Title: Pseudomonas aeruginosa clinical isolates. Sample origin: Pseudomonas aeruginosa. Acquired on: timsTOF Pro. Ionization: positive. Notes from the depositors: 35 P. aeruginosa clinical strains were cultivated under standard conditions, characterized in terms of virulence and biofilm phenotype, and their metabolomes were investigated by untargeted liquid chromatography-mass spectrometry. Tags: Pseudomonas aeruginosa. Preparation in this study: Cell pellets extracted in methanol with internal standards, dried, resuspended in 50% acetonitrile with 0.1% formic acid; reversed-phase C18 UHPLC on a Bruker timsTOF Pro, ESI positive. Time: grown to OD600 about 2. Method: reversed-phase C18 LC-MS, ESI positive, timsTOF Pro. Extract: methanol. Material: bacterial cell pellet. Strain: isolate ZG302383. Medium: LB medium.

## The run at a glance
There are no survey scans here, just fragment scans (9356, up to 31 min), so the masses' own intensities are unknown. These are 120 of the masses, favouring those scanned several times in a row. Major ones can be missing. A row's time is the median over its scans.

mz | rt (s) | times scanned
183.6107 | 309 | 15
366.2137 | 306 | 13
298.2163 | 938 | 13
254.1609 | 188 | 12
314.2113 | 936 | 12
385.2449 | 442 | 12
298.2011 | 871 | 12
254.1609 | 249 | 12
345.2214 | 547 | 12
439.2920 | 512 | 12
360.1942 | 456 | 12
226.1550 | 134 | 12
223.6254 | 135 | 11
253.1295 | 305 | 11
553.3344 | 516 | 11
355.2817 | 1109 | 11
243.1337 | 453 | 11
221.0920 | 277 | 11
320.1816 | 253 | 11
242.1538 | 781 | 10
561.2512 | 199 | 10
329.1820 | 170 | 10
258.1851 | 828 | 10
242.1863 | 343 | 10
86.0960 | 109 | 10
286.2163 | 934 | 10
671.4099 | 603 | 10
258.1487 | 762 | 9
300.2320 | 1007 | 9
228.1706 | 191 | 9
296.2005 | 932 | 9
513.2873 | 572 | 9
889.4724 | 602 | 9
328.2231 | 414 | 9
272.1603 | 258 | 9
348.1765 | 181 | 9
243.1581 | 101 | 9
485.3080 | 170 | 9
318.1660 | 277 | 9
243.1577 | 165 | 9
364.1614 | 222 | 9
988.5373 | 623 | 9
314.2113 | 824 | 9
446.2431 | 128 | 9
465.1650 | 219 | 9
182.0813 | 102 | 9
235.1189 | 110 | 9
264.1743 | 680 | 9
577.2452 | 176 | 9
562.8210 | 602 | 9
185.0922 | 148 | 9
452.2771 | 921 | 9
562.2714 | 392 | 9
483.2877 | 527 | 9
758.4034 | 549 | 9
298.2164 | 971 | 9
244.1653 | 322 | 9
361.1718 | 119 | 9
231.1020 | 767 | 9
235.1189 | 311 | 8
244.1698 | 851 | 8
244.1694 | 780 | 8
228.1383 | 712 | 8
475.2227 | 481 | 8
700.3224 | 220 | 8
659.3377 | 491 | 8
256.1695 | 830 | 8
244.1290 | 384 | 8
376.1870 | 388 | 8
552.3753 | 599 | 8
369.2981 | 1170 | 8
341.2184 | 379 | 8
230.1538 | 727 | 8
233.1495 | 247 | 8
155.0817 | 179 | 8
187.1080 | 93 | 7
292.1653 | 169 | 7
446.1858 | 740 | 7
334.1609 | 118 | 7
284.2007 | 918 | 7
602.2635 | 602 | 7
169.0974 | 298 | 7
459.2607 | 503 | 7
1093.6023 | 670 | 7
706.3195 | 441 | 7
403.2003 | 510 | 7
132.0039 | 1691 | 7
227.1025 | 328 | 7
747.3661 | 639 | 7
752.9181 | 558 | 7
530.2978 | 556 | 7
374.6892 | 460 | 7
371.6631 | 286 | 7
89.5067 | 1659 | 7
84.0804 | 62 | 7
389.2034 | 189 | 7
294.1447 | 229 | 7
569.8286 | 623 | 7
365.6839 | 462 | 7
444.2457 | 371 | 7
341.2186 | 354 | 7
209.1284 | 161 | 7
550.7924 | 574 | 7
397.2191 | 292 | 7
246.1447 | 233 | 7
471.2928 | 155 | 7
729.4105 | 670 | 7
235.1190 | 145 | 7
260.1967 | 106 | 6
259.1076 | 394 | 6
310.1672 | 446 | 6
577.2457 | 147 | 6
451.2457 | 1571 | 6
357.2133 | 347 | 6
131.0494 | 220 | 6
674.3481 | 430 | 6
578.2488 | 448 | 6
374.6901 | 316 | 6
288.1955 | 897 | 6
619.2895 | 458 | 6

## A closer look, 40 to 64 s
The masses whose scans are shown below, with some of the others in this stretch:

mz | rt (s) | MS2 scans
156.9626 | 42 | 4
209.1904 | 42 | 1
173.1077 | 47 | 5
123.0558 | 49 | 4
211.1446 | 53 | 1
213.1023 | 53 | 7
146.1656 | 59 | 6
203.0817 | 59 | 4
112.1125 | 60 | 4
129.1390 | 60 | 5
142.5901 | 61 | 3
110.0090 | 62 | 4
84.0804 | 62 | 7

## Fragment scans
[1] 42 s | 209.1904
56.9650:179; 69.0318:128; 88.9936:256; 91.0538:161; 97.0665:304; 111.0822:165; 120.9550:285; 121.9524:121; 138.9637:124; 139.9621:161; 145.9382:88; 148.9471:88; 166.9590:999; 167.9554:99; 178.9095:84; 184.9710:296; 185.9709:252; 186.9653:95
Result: No annotation.

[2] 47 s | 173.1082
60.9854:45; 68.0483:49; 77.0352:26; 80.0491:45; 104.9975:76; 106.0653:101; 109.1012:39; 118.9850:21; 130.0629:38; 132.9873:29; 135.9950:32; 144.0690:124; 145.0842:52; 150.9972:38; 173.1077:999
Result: Low-mass fragments fit 109.1012 C8H13+, 106.0653 C7H8N+, 80.0491 C5H6N+.

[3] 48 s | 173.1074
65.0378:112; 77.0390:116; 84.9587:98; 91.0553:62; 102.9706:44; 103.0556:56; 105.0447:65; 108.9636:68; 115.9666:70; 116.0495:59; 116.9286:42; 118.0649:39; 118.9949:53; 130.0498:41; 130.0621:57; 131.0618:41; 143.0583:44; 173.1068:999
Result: Ion formula probably C11H13N2+.

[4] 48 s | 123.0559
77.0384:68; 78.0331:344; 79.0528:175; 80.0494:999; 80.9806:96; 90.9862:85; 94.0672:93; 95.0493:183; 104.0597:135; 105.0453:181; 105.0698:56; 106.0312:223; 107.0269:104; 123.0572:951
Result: Precursor loses H2O to 105.0453, HNCO to 80.0494. Low-mass fragments fit 105.0453 C6H5N2+, 95.0493 C6H7O+, 80.0494 C5H6N+, 77.0384 C6H5+.

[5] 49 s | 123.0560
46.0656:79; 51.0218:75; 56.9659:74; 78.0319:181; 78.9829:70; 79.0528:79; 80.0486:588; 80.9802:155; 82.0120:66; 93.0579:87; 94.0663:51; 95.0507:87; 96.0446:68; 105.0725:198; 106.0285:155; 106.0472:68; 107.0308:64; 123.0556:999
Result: Precursor loses HCN to 96.0446. Low-mass fragments fit 96.0446 C5H6NO+, 46.0656 C2H8N+.

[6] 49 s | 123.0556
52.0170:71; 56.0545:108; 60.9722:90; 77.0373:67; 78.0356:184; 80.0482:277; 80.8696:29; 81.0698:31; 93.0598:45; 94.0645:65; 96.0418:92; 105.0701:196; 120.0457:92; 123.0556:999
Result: Ion C6H7N2O+, likely [M+H]+ of C6H6N2O; structure open.

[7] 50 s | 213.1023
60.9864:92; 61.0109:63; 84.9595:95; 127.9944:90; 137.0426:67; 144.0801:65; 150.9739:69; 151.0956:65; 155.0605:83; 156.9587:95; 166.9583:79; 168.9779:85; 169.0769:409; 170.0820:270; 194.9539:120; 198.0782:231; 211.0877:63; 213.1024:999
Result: Ion C13H13N2O+, likely [M+H]+ of C13H12N2O; structure open.

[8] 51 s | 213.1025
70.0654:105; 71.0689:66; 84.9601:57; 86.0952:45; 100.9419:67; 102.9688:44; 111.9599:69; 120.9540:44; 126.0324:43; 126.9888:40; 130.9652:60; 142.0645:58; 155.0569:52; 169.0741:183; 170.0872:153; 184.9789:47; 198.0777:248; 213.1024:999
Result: Ion C13H13N2O+, likely [M+H]+ of C13H12N2O; structure open.

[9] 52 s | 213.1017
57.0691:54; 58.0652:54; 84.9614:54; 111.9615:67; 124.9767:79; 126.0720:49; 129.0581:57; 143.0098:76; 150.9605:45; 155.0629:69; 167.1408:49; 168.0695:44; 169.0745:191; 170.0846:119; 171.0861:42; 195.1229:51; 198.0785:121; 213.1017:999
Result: Ion formula probably C13H13N2O+.

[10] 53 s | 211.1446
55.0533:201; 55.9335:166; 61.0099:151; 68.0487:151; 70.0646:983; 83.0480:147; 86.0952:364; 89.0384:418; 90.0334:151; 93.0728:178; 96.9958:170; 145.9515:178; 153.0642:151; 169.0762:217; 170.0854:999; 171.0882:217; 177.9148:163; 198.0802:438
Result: Ion formula probably C11H19N2O2+. A better scan would help confirm this. Much of the strong signal is not assigned to this ion.

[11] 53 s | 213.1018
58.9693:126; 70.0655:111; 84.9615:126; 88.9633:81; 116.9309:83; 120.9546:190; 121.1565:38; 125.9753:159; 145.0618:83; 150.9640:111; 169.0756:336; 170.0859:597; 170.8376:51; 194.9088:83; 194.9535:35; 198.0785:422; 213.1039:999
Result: Ion C13H13N2O+, likely [M+H]+ of C13H12N2O; structure open.

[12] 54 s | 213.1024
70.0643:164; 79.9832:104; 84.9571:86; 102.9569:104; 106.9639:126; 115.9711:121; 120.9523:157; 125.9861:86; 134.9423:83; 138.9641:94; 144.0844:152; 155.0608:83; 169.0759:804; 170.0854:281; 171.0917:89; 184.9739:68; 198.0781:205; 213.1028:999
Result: [M+H]+ of C13H12N2O; a weak lead is Harmine, COc1ccc2c(c1)[nH]c1c(C)nccc12 or something close to it.

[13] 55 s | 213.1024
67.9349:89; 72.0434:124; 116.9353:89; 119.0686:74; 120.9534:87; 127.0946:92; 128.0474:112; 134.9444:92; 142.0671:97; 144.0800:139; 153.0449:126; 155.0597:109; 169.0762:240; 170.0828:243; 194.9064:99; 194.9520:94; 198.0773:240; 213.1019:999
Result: Ion C13H13N2O+, likely [M+H]+ of C13H12N2O; structure open.

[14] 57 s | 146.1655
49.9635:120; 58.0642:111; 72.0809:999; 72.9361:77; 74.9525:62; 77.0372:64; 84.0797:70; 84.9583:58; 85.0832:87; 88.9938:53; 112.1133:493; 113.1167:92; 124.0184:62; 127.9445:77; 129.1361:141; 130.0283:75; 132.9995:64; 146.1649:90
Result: Likely spermidine, NCCCCNCCCN (C7H19N3, [M+H]+). A better scan would help confirm this. Confidence 0.89.
Structure candidates for C7H19N3 [M+H]+, most likely first:
spermidine, NCCCCNCCCN 0.89
none of these 0.11
Annotated peaks:
72.0809 = C4H10N+ (piece *CCCCN)
146.1649 = C7H20N3+ (precursor)

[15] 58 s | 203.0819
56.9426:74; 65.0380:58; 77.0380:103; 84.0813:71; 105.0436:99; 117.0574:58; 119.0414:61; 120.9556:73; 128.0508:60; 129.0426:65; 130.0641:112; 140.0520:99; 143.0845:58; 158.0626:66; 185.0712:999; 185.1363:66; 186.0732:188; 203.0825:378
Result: Tentatively Vasicinone, O=c1c2ccccc2nc2n1CCC2O (C11H10N2O2, [M+H]+). A better scan would help confirm this. Confidence 0.57.
Structure candidates for C11H10N2O2 [M+H]+, most likely first:
Vasicinone, O=c1c2ccccc2nc2n1CCC2O 0.57
none of these 0.43
Annotated peaks:
65.0380 = C5H5+
77.0380 = C6H5+
185.0712 = C11H9N2O+
203.0825 = C11H11N2O2+ (precursor)

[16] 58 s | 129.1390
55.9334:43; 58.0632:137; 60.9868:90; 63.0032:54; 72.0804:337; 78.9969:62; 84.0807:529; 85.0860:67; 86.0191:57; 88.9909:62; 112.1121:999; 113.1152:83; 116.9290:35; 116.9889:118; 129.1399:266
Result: Appears at about the same time as scan 14, and together they fit one molecule, C7H19N3, as [M+H]+ there and [M+H-NH3]+ here. So this ion is probably C7H17N2+.
Annotated peaks:
72.0804 = C4H10N+
84.0807 = C5H10N+
112.1121 = C7H14N+
129.1399 = C7H17N2+ (precursor)

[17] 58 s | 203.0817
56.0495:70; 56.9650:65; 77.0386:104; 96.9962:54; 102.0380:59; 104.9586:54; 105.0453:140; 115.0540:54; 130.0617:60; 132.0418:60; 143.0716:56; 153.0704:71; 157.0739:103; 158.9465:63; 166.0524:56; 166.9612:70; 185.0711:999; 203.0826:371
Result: Tentatively Vasicinone, O=c1c2ccccc2nc2n1CCC2O (C11H10N2O2, [M+H]+). Confidence 0.58.
Structure candidates for C11H10N2O2 [M+H]+, most likely first:
Vasicinone, O=c1c2ccccc2nc2n1CCC2O 0.58
none of these 0.42
Annotated peaks:
56.0495 = C3H6N+
77.0386 = C6H5+
105.0453 = C6H5N2+
115.0540 = C9H7+
185.0711 = C11H9N2O+
203.0826 = C11H11N2O2+ (precursor)

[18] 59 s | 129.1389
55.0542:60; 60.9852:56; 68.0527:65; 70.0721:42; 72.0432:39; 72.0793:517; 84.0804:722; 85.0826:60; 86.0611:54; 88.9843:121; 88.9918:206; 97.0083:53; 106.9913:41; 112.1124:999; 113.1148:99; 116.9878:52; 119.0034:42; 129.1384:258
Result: Comes out with scan 14, and the two masses fit one molecule, C7H19N3, as [M+H]+ there and [M+H-NH3]+ here. So this ion is probably C7H17N2+.
Annotated peaks:
55.0542 = C4H7+
84.0804 = C5H10N+
112.1124 = C7H14N+
129.1384 = C7H17N2+ (precursor)

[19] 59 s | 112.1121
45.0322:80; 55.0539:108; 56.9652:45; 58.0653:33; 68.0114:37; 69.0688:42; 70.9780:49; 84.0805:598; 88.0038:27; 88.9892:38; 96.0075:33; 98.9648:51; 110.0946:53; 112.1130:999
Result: Composition C7H14N+; not identified further. A better scan would help confirm this. Confidence 0.98.
Annotated peaks:
55.0539 = C4H7+
58.0653 = C3H8N+
84.0805 = C5H10N+
112.1130 = C7H14N+ (precursor)

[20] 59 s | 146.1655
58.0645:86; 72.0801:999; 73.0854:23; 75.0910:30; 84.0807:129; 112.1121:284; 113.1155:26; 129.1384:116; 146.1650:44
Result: Likely spermidine, NCCCCNCCCN (C7H19N3, [M+H]+). Confidence 0.81. Likely class: Organonitrogen compounds. A better scan would help confirm this.
Structure candidates for C7H19N3 [M+H]+, most likely first:
spermidine, NCCCCNCCCN 0.81
none of these 0.19
Annotated peaks:
58.0645 = C3H8N+
72.0801 = C4H10N+ (piece *CCCCN)
129.1384 = C7H17N2+
146.1650 = C7H20N3+ (precursor)

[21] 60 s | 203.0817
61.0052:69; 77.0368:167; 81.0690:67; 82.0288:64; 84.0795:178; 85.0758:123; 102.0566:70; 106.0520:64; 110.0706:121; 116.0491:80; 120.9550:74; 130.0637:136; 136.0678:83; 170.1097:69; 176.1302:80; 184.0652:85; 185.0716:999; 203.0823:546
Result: Tentatively Vasicinone, O=c1c2ccccc2nc2n1CCC2O (C11H10N2O2, [M+H]+). Confidence 0.58. Likely class: Diazanaphthalenes.
Structure candidates for C11H10N2O2 [M+H]+, most likely first:
Vasicinone, O=c1c2ccccc2nc2n1CCC2O 0.58
none of these 0.42
Annotated peaks:
82.0288 = C4H4NO+
116.0491 = C8H6N+
185.0716 = C11H9N2O+
203.0823 = C11H11N2O2+ (precursor)

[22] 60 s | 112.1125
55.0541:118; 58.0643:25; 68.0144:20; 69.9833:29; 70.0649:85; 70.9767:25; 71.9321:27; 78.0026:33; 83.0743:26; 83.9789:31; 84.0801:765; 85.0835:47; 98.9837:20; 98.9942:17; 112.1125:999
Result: Composition C7H14N+; not identified further. A better scan would help confirm this. Confidence 0.98.
Annotated peaks:
55.0541 = C4H7+
70.0649 = C4H8N+
84.0801 = C5H10N+
112.1125 = C7H14N+ (precursor)

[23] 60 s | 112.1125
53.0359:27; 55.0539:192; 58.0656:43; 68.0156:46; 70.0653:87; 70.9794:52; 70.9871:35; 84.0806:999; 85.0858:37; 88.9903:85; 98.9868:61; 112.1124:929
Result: Composition C7H14N+; not identified further. A better scan would help confirm this. Confidence 0.98.
Annotated peaks:
55.0539 = C4H7+
58.0656 = C3H8N+
70.0653 = C4H8N+
84.0806 = C5H10N+
112.1124 = C7H14N+ (precursor)

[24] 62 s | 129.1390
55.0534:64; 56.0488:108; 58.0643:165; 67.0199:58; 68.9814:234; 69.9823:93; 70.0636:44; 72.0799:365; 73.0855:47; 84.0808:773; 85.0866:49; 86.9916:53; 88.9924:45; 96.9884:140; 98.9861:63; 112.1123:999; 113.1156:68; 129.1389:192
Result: Elutes with scan 14, and the two masses fit one molecule, C7H19N3, as [M+H]+ there and [M+H-NH3]+ here. So this ion is probably C7H17N2+.
Annotated peaks:
55.0534 = C4H7+
56.0488 = C3H6N+
58.0643 = C3H8N+
72.0799 = C4H10N+
84.0808 = C5H10N+
112.1123 = C7H14N+
129.1389 = C7H17N2+ (precursor)

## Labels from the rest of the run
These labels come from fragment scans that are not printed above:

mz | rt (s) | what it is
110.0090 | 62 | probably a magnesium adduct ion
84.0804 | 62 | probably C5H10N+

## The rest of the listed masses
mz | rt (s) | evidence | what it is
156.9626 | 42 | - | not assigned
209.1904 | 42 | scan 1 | not assigned
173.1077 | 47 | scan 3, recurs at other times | tentatively C11H13N2+ (perhaps background, or a peak's tail)
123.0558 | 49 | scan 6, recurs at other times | probably C6H6N2O [M+H]+ (perhaps background, or a peak's tail)
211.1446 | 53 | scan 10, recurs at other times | tentatively C11H19N2O2+ (the spectrum may be mixed) (perhaps background, or a peak's tail)
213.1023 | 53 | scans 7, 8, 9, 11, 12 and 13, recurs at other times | tentatively Harmine or an isomer, C13H12N2O [M+H]+ (perhaps background, or a peak's tail)
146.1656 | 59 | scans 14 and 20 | likely spermidine, C7H19N3 [M+H]+
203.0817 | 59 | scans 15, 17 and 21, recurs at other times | tentatively Vasicinone, C11H10N2O2 [M+H]+ (perhaps background, or a peak's tail)
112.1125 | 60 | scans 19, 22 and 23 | probably C7H14N+
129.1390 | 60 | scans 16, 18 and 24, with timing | probably [M+H-NH3]+ of the molecule that gives 146.1656 (likely spermidine)
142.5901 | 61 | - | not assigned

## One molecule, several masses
- At 59 s, 2 masses probably come from one molecule, likely spermidine (C7H19N3): 146.1656 [M+H]+ and 129.1390 [M+H-NH3]+.